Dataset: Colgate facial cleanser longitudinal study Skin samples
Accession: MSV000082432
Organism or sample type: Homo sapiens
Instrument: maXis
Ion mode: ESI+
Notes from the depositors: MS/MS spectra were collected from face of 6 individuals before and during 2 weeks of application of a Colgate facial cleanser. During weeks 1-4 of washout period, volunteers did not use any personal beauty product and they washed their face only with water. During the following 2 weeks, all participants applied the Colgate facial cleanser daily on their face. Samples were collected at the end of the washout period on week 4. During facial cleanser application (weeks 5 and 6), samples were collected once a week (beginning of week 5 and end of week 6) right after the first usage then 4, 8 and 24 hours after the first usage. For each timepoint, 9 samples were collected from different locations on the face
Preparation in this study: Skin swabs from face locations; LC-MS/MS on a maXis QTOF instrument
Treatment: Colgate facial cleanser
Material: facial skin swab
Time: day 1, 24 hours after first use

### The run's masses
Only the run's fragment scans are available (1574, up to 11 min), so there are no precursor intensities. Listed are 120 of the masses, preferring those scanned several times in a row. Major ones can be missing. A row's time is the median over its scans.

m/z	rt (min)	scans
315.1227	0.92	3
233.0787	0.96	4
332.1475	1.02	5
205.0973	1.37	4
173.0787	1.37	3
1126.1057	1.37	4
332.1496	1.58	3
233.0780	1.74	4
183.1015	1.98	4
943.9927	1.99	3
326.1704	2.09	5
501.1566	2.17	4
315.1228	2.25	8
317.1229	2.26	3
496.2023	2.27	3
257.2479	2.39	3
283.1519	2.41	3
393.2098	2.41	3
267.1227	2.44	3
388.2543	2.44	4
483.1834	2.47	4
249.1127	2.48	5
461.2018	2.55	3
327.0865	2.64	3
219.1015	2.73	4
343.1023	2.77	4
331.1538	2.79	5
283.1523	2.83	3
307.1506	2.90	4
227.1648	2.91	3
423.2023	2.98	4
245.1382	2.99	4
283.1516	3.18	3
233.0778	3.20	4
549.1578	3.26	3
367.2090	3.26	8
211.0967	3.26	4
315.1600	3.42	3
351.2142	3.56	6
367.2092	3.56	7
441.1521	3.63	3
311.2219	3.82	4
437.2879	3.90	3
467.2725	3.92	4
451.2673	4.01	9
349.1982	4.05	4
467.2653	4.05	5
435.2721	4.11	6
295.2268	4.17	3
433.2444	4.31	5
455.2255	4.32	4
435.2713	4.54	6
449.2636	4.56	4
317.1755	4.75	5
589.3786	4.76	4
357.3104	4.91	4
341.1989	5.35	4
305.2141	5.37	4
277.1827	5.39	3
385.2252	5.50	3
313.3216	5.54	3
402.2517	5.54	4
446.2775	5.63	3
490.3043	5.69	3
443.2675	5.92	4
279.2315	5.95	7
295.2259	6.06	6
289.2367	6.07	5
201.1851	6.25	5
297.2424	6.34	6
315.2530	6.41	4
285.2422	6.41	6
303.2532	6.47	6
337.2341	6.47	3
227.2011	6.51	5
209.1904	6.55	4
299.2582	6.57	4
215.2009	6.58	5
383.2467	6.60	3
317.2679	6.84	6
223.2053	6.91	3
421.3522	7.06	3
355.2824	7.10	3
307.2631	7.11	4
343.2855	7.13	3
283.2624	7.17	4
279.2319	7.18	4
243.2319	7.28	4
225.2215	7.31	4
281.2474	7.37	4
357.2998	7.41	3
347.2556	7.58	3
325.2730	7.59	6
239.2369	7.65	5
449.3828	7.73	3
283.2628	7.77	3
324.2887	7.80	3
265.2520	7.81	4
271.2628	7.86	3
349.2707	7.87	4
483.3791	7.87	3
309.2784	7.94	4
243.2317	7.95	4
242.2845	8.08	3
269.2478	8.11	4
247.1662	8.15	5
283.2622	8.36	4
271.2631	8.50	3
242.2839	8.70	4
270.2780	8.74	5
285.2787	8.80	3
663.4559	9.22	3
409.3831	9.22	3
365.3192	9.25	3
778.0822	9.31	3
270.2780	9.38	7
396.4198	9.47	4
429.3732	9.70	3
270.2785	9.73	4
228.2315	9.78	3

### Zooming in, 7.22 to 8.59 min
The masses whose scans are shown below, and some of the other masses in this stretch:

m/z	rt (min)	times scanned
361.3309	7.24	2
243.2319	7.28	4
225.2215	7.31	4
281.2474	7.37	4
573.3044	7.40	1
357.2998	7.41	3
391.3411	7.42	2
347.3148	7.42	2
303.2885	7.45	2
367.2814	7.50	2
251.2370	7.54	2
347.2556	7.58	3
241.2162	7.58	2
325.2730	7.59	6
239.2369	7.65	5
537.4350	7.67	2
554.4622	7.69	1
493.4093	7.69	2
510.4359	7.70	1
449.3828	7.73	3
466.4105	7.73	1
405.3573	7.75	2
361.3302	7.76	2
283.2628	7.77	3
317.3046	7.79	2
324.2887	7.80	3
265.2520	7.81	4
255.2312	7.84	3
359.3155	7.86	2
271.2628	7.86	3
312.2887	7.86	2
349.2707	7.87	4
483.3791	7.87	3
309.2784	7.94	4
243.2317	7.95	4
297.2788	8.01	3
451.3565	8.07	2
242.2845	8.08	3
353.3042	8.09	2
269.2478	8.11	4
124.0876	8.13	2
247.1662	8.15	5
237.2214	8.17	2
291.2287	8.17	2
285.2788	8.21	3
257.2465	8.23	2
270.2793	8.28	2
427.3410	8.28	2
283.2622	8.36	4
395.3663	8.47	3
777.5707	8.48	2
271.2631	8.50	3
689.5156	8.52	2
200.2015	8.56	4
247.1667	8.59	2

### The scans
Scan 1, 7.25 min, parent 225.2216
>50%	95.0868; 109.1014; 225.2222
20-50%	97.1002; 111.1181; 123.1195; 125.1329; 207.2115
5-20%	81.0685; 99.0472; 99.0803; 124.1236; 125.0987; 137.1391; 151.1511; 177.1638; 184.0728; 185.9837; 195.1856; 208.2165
Composition C15H29O+; not identified further. Estimated probability 1.00.
Annotated peaks:
  225.2222 = C15H29O+ (precursor)
  207.2115 = C15H27+ (H2O lost)
  177.1638 = C13H21+
  125.1329 = C9H17+
  111.1181 = C8H15+
  109.1014 = C8H13+
  99.0803 = C6H11O+
  97.1002 = C7H13+
  95.0868 = C7H11+

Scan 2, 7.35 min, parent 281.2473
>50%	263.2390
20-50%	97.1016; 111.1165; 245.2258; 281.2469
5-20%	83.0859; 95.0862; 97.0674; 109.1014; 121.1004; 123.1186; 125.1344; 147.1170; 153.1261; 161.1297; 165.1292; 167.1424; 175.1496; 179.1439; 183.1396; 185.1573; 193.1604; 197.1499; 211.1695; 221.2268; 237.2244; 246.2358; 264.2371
Composition C18H33O2+; not identified further. Estimated probability 1.00. Class: Fatty Acyls.
Annotated peaks:
  281.2469 = C18H33O2+ (precursor)
  263.2390 = C18H31O+ (H2O lost)
  245.2258 = C18H29+ (2 H2O lost)
  221.2268 = C16H29+ (C2H4O2 lost)
  211.1695 = C13H23O2+ (C5H10 lost)
  179.1439 = C12H19O+
  167.1424 = C11H19O+
  153.1261 = C10H17O+
  147.1170 = C11H15+
  121.1004 = C9H13+
  111.1165 = C8H15+
  109.1014 = C8H13+
  97.1016 = C7H13+
  95.0862 = C7H11+
  83.0859 = C6H11+

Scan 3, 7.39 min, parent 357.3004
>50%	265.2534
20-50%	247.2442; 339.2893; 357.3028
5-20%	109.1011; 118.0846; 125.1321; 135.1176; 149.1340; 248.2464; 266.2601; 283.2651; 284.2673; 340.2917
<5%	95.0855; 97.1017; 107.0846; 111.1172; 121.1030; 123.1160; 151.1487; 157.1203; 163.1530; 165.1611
Level 3: C21H40O4 | [M+H]+ | MG 18:1 or isomer. Compound class: monoacylglycerol.
Annotated peaks:
  357.3028 = C21H41O4+ (precursor)
  339.2893 = C21H39O3+ (H2O lost)
  283.2651 = C18H35O2+ (C3H6O2 lost)
  265.2534 = C18H33O+ (C3H8O3 lost)
  151.1487 = C11H19+
  135.1176 = C10H15+
  125.1321 = C9H17+
  123.1160 = C9H15+
  111.1172 = C8H15+
  109.1011 = C8H13+
  107.0846 = C8H11+
  97.1017 = C7H13+
  95.0855 = C7H11+

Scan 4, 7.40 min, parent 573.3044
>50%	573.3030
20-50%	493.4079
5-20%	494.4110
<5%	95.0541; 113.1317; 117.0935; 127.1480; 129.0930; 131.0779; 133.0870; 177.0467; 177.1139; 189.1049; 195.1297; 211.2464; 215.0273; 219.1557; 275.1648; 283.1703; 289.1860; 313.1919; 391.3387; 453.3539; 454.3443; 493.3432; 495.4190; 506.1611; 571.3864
Low-mass fragments fit 127.1480 C9H19+, 113.1317 C8H17+.

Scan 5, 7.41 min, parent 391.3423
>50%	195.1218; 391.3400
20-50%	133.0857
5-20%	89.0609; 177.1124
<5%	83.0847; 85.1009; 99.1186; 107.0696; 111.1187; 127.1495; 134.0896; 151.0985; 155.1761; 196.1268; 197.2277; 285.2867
C22H47O5+; most likely C22H46O5 as [M+H]+. No structure assigned. Estimated probability 0.97. Class: Organooxygen compounds.
Ranked candidates for C22H46O5 [M+H]+:
  2-[2-[2-(2-tetradecoxyethoxy)ethoxy]ethoxy]ethanol, CCCCCCCCCCCCCCOCCOCCOCCOCCO 48%
  other 52%
Annotated peaks:
  391.3400 = C22H47O5+ (precursor)
  197.2277 = C14H29+
  195.1218 = C8H19O5+
  127.1495 = C9H19+

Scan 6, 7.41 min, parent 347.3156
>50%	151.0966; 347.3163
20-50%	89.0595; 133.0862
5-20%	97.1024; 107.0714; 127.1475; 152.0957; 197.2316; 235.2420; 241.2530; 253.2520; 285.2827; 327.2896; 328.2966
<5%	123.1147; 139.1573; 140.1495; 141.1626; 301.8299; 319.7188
C20H43O4+; most likely C20H42O4 as [M+H]+. No structure assigned. Estimated probability 0.96. Class: Organooxygen compounds.
Ranked candidates for C20H42O4 [M+H]+:
  2-[2-(2-tetradecoxyethoxy)ethoxy]ethanol, CCCCCCCCCCCCCCOCCOCCOCCO 60%
  other 40%
Annotated peaks:
  347.3163 = C20H43O4+ (precursor)
  253.2520 = C17H33O+
  241.2530 = C16H33O+
  235.2420 = C17H31+
  151.0966 = C6H15O4+
  127.1475 = C9H19+
  107.0714 = C4H11O3+
  97.1024 = C7H13+

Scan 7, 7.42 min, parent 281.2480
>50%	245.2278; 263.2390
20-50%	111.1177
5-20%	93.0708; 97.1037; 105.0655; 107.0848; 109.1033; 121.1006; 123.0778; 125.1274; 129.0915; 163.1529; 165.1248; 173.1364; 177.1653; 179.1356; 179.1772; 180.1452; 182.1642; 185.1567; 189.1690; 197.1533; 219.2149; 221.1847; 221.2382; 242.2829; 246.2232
Composition C18H33O2+; not identified further. Estimated probability 1.00.
Annotated peaks:
  263.2390 = C18H31O+ (H2O lost)
  245.2278 = C18H29+ (2 H2O lost)
  197.1533 = C12H21O2+ (C6H12 lost)
  129.0915 = C7H13O2+
  121.1006 = C9H13+
  111.1177 = C8H15+
  107.0848 = C8H11+
  93.0708 = C7H9+

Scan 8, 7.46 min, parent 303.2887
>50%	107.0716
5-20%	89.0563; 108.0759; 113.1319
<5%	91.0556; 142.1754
C18H39O3+; most likely C18H38O3 as [M+H]+. No structure assigned. Estimated probability 0.93.
Ranked candidates for C18H38O3 [M+H]+:
  2-(2-tetradecoxyethoxy)ethanol, CCCCCCCCCCCCCCOCCOCCO 45%
  other 55%
Annotated peaks:
  113.1319 = C8H17+
  107.0716 = C4H11O3+

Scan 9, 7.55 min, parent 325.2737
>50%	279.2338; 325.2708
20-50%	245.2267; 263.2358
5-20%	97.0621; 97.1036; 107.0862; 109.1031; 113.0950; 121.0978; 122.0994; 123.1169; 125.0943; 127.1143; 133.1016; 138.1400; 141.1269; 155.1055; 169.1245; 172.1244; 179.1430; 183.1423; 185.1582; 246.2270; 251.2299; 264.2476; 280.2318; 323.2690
Composition C20H37O3+; not identified further. Estimated probability 0.92.
Annotated peaks:
  279.2338 = C18H31O2+ (C2H6O lost)
  263.2358 = C18H31O+ (C2H6O2 lost)
  245.2267 = C18H29+
  179.1430 = C12H19O+
  155.1055 = C9H15O2+
  141.1269 = C9H17O+
  133.1016 = C10H13+
  123.1169 = C9H15+
  113.0950 = C7H13O+
  107.0862 = C8H11+

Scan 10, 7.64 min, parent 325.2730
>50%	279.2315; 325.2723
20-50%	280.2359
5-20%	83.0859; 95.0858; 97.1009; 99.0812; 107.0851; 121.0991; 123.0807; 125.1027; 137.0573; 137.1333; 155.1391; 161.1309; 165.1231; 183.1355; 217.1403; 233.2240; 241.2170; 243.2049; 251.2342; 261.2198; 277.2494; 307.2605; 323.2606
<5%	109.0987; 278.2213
Composition C20H37O3+; not identified further. Estimated probability 0.98.
Annotated peaks:
  325.2723 = C20H37O3+ (precursor)
  279.2315 = C18H31O2+ (C2H6O lost)
  261.2198 = C18H29O+
  241.2170 = C15H29O2+ (C5H8O lost)
  137.1333 = C10H17+
  123.0807 = C8H11O+
  107.0851 = C8H11+
  99.0812 = C6H11O+
  97.1009 = C7H13+
  95.0858 = C7H11+
  83.0859 = C6H11+

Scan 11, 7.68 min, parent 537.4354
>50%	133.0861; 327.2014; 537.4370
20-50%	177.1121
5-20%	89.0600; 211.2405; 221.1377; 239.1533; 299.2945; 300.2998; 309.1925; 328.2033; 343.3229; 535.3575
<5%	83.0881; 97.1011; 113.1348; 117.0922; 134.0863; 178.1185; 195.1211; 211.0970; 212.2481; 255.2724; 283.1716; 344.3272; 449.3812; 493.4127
C29H61O8+; most likely C29H60O8 as [M+H]+. No structure assigned. Estimated probability 0.96. Class: Organooxygen compounds.
Ranked candidates for C29H60O8 [M+H]+:
  CCCCCCCCCCCCCCCOCCOCCOCCOCCOCCOCCOCCO 29%
  other 71%
Annotated peaks:
  537.4370 = C29H61O8+ (precursor)
  493.4127 = C27H57O7+ (C2H4O lost)
  449.3812 = C25H53O6+ (C4H8O2 lost)
  343.3229 = C21H43O3+
  327.2014 = C14H31O8+
  309.1925 = C14H29O7+
  299.2945 = C19H39O2+
  211.2405 = C15H31+
  211.0970 = C11H15O4+
  195.1211 = C8H19O5+
  117.0922 = C6H13O2+
  97.1011 = C7H13+

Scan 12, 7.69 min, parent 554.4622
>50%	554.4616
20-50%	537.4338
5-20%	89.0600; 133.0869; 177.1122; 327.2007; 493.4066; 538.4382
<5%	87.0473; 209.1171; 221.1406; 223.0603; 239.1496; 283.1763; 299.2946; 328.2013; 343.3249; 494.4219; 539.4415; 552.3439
Appears at about the same time as scan 11, and together they fit one molecule, C29H60O8, as [M+H]+ there and [M+NH4]+ here. Tentatively CCCCCCCCCCCCCCCOCCOCCOCCOCCOCCOCCOCCO or a related isomer (C29H60O8, [M+NH4]+). Estimated probability 0.65. Class: Organooxygen compounds.
Annotated peaks:
  554.4616 = C29H64NO8+ (precursor)
  537.4338 = C29H61O8+ (NH3 lost)
  493.4066 = C27H57O7+ (C2H7NO lost)
  327.2007 = C14H31O8+
  299.2946 = C19H39O2+

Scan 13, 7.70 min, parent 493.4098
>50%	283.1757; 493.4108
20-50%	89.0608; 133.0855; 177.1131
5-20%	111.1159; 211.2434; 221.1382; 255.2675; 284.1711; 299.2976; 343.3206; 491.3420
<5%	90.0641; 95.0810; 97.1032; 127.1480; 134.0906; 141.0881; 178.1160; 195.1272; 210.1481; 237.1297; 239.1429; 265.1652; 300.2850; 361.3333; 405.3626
C27H57O7+; most likely C27H56O7 as [M+H]+. No structure assigned. Estimated probability 0.97. Class: Organooxygen compounds.
Ranked candidates for C27H56O7 [M+H]+:
  CCCCCCCCCCCCCCCOCCOCCOCCOCCOCCOCCO 45%
  CC(C)CCCC(C)CCCC(C)CCOCCOCCOCCOCCOCCOCCO 4%
  other 51%
Annotated peaks:
  493.4108 = C27H57O7+ (precursor)
  343.3206 = C21H43O3+
  283.1757 = C12H27O7+
  265.1652 = C12H25O6+
  255.2675 = C17H35O+
  211.2434 = C15H31+
  127.1480 = C9H19+
  111.1159 = C8H15+

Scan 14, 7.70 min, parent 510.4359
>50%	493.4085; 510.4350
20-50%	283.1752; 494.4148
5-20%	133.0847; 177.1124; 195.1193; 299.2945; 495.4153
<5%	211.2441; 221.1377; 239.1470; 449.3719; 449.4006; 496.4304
Elutes with scan 13, and the two masses fit one molecule, C27H56O7, as [M+H]+ there and [M+NH4]+ here. Tentatively CCCCCCCCCCCCCCCOCCOCCOCCOCCOCCOCCO or a related isomer (C27H56O7, [M+NH4]+). Estimated probability 0.61. Class: Organooxygen compounds.
Annotated peaks:
  510.4350 = C27H60NO7+ (precursor)
  493.4085 = C27H57O7+ (NH3 lost)
  283.1752 = C12H27O7+

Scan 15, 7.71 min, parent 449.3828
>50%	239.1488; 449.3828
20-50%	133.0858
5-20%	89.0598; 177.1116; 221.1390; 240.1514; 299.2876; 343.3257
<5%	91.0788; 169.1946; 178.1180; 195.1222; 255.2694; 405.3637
Composition C25H53O6+; not identified further. Estimated probability 0.99. Class: Organooxygen compounds.
Annotated peaks:
  449.3828 = C25H53O6+ (precursor)
  239.1488 = C10H23O6+
  195.1222 = C8H19O5+
  169.1946 = C12H25+

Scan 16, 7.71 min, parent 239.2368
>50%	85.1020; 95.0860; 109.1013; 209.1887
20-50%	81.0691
Composition C16H31O+; not identified further. Estimated probability 0.99.
Annotated peaks:
  209.1887 = C14H25O+ (C2H6 lost)
  109.1013 = C8H13+
  95.0860 = C7H11+
  85.1020 = C6H13+
  81.0691 = C6H9+

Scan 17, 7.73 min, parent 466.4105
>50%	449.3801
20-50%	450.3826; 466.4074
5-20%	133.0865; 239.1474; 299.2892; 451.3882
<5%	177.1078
Tentatively CCCCCCCCCCCCCCCOCCOCCOCCOCCOCCO or a related isomer (C25H52O6, [M+NH4]+). Estimated probability 0.57. Class: Organooxygen compounds.
Annotated peaks:
  466.4074 = C25H56NO6+ (precursor)
  449.3801 = C25H53O6+ (NH3 lost)
  239.1474 = C10H23O6+

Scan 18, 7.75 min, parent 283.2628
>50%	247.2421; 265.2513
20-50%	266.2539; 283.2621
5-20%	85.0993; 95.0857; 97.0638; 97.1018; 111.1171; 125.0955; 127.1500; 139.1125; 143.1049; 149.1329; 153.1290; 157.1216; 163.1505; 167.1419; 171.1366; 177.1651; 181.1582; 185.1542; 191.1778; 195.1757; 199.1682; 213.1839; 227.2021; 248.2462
Composition C18H35O2+; not identified further. Estimated probability 1.00.
Annotated peaks:
  283.2621 = C18H35O2+ (precursor)
  265.2513 = C18H33O+ (H2O lost)
  247.2421 = C18H31+ (2 H2O lost)
  227.2021 = C14H27O2+ (C4H8 lost)
  213.1839 = C13H25O2+ (C5H10 lost)
  199.1682 = C12H23O2+ (C6H12 lost)
  195.1757 = C13H23O+ (C5H12O lost)
  185.1542 = C11H21O2+ (C7H14 lost)
  181.1582 = C12H21O+
  171.1366 = C10H19O2+
  167.1419 = C11H19O+
  157.1216 = C9H17O2+
  149.1329 = C11H17+
  139.1125 = C9H15O+
  125.0955 = C8H13O+
  111.1171 = C8H15+
  97.1018 = C7H13+
  97.0638 = C6H9O+
  95.0857 = C7H11+

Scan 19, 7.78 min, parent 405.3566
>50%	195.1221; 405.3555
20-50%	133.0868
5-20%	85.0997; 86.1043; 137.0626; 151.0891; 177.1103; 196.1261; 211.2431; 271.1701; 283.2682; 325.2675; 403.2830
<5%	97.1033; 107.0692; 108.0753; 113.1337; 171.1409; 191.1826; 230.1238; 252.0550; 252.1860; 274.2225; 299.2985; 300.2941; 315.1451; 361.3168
C23H49O5+; most likely C23H48O5 as [M+H]+. No structure assigned. Estimated probability 0.90.
Annotated peaks:
  405.3555 = C23H49O5+ (precursor)
  211.2431 = C15H31+
  195.1221 = C8H19O5+
  113.1337 = C8H17+
  107.0692 = C4H11O3+

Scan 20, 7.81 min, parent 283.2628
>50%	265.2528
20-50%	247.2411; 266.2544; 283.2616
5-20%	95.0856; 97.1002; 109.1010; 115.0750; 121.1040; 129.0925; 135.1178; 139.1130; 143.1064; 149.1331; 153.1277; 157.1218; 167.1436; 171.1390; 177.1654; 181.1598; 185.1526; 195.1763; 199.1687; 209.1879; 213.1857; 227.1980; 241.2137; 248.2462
Composition C18H35O2+; not identified further. Estimated probability 1.00.
Annotated peaks:
  283.2616 = C18H35O2+ (precursor)
  265.2528 = C18H33O+ (H2O lost)
  247.2411 = C18H31+ (2 H2O lost)
  213.1857 = C13H25O2+ (C5H10 lost)
  199.1687 = C12H23O2+ (C6H12 lost)
  185.1526 = C11H21O2+ (C7H14 lost)
  181.1598 = C12H21O+
  171.1390 = C10H19O2+
  167.1436 = C11H19O+
  157.1218 = C9H17O2+
  153.1277 = C10H17O+
  149.1331 = C11H17+
  143.1064 = C8H15O2+
  139.1130 = C9H15O+
  135.1178 = C10H15+
  115.0750 = C6H11O2+
  109.1010 = C8H13+
  97.1002 = C7H13+
  95.0856 = C7H11+

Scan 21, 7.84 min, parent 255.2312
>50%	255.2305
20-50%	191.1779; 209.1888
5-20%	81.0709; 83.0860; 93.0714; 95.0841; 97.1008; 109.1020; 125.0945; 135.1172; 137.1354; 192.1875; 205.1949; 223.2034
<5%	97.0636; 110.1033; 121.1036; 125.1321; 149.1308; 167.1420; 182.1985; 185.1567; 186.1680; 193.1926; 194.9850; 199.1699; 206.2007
Composition C16H31O2+; not identified further. Estimated probability 1.00. Class: Fatty Acyls.
Annotated peaks:
  255.2305 = C16H31O2+ (precursor)
  209.1888 = C14H25O+ (C2H6O lost)
  205.1949 = C15H25+
  199.1699 = C12H23O2+ (C4H8 lost)
  191.1779 = C14H23+
  167.1420 = C11H19O+ (C5H12O lost)
  135.1172 = C10H15+
  125.1321 = C9H17+
  109.1020 = C8H13+
  97.1008 = C7H13+
  97.0636 = C6H9O+
  83.0860 = C6H11+
  81.0709 = C6H9+

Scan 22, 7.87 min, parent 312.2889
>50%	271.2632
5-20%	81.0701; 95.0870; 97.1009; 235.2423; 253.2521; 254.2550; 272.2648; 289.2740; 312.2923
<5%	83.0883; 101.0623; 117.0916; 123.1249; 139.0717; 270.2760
Composition C19H38NO2+; not identified further. Estimated probability 0.97.
Annotated peaks:
  312.2923 = C19H38NO2+ (precursor)
  271.2632 = C17H35O2+ (C2H3N lost)
  253.2521 = C17H33O+ (C2H5NO lost)
  235.2423 = C17H31+ (C2H7NO2 lost)
  97.1009 = C7H13+
  81.0701 = C6H9+

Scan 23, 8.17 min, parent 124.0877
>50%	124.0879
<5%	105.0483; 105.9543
Ion formula probably C6H10N3+. A better scan would help confirm this.

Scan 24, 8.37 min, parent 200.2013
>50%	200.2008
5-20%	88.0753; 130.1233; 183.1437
C12H26NO+; most likely C12H25NO as [M+H]+. No structure assigned. Estimated probability 0.95.
Annotated peaks:
  200.2008 = C12H26NO+ (precursor)
  130.1233 = C7H16NO+ (C5H10 lost)
  88.0753 = C4H10NO+

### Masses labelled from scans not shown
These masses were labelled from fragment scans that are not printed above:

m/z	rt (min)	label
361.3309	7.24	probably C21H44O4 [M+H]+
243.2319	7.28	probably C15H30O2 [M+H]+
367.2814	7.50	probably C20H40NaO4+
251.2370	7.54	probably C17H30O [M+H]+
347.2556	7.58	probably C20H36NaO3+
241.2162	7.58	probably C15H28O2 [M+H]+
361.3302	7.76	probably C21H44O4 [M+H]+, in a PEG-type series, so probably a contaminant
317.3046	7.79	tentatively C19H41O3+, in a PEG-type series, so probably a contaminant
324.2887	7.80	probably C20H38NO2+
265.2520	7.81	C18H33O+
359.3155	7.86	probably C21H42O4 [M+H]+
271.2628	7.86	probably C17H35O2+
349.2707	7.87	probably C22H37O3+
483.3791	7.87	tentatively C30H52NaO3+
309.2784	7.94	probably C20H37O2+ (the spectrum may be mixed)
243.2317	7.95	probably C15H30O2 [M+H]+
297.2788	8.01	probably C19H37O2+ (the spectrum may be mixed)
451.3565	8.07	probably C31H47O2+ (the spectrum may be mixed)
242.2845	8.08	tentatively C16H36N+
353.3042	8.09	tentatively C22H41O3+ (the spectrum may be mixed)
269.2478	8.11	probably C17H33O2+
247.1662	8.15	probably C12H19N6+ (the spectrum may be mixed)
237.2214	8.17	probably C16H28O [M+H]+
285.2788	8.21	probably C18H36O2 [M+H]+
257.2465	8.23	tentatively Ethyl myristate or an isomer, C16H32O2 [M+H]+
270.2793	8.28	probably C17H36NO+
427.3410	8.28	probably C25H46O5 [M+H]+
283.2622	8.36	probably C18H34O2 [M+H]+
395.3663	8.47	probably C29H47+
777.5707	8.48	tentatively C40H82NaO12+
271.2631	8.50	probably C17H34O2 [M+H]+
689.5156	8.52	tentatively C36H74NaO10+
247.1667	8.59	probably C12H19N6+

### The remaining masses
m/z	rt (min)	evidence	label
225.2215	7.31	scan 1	C15H29O+
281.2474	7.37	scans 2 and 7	C18H33O2+
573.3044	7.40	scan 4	unassigned
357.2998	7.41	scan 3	tentatively MG 18:1 or an isomer, C21H40O4 [M+H]+
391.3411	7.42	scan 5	probably C22H46O5 [M+H]+, in a PEG-type series, so probably a contaminant
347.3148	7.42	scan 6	probably C20H42O4 [M+H]+, in a PEG-type series, so probably a contaminant
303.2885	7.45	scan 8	probably C18H38O3 [M+H]+, in a PEG-type series, so probably a contaminant
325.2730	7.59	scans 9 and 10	C20H37O3+
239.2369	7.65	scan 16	C16H31O+
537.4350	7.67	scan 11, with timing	probably [M+H]+ of the molecule that gives 554.4622 (tentatively CCCCCCCCCCCCCCCOCCOCCOCCOCCOCCOCCOCCO or an isomer), usually a lab contaminant
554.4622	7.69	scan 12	tentatively CCCCCCCCCCCCCCCOCCOCCOCCOCCOCCOCCOCCO or an isomer, C29H60O8 [M+NH4]+, usually a lab contaminant
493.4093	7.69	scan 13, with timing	probably [M+H]+ of the molecule that gives 510.4359 (tentatively CCCCCCCCCCCCCCCOCCOCCOCCOCCOCCOCCO or an isomer), usually a lab contaminant
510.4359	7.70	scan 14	tentatively CCCCCCCCCCCCCCCOCCOCCOCCOCCOCCOCCO or an isomer, C27H56O7 [M+NH4]+, usually a lab contaminant
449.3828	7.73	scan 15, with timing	probably [M+H]+ of the molecule that gives 466.4105 (tentatively CCCCCCCCCCCCCCCOCCOCCOCCOCCOCCO or an isomer), usually a lab contaminant
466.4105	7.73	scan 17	tentatively CCCCCCCCCCCCCCCOCCOCCOCCOCCOCCO or an isomer, C25H52O6 [M+NH4]+, usually a lab contaminant
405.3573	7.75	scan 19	probably C23H48O5 [M+H]+, in a PEG-type series, so probably a contaminant
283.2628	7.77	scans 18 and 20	C18H35O2+
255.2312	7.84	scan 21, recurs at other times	C16H31O2+ (perhaps background, or a peak's tail)
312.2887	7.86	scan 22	C19H38NO2+
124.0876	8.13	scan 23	tentatively C6H10N3+
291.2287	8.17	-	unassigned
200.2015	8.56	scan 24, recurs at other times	probably C12H25NO [M+H]+ (perhaps background, or a peak's tail)

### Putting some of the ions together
- At 7.69 min, 2 masses probably come from one molecule, tentatively CCCCCCCCCCCCCCCOCCOCCOCCOCCOCCOCCOCCO or an isomer (C29H60O8), usually a lab contaminant: 554.4622 [M+NH4]+ and 537.4350 [M+H]+.
- At 7.70 min, 2 masses probably come from one molecule, tentatively CCCCCCCCCCCCCCCOCCOCCOCCOCCOCCOCCO or an isomer (C27H56O7), usually a lab contaminant: 510.4359 [M+NH4]+ and 493.4093 [M+H]+.
- At 7.73 min, 2 masses probably come from one molecule, tentatively CCCCCCCCCCCCCCCOCCOCCOCCOCCOCCO or an isomer (C25H52O6), usually a lab contaminant: 466.4105 [M+NH4]+ and 449.3828 [M+H]+.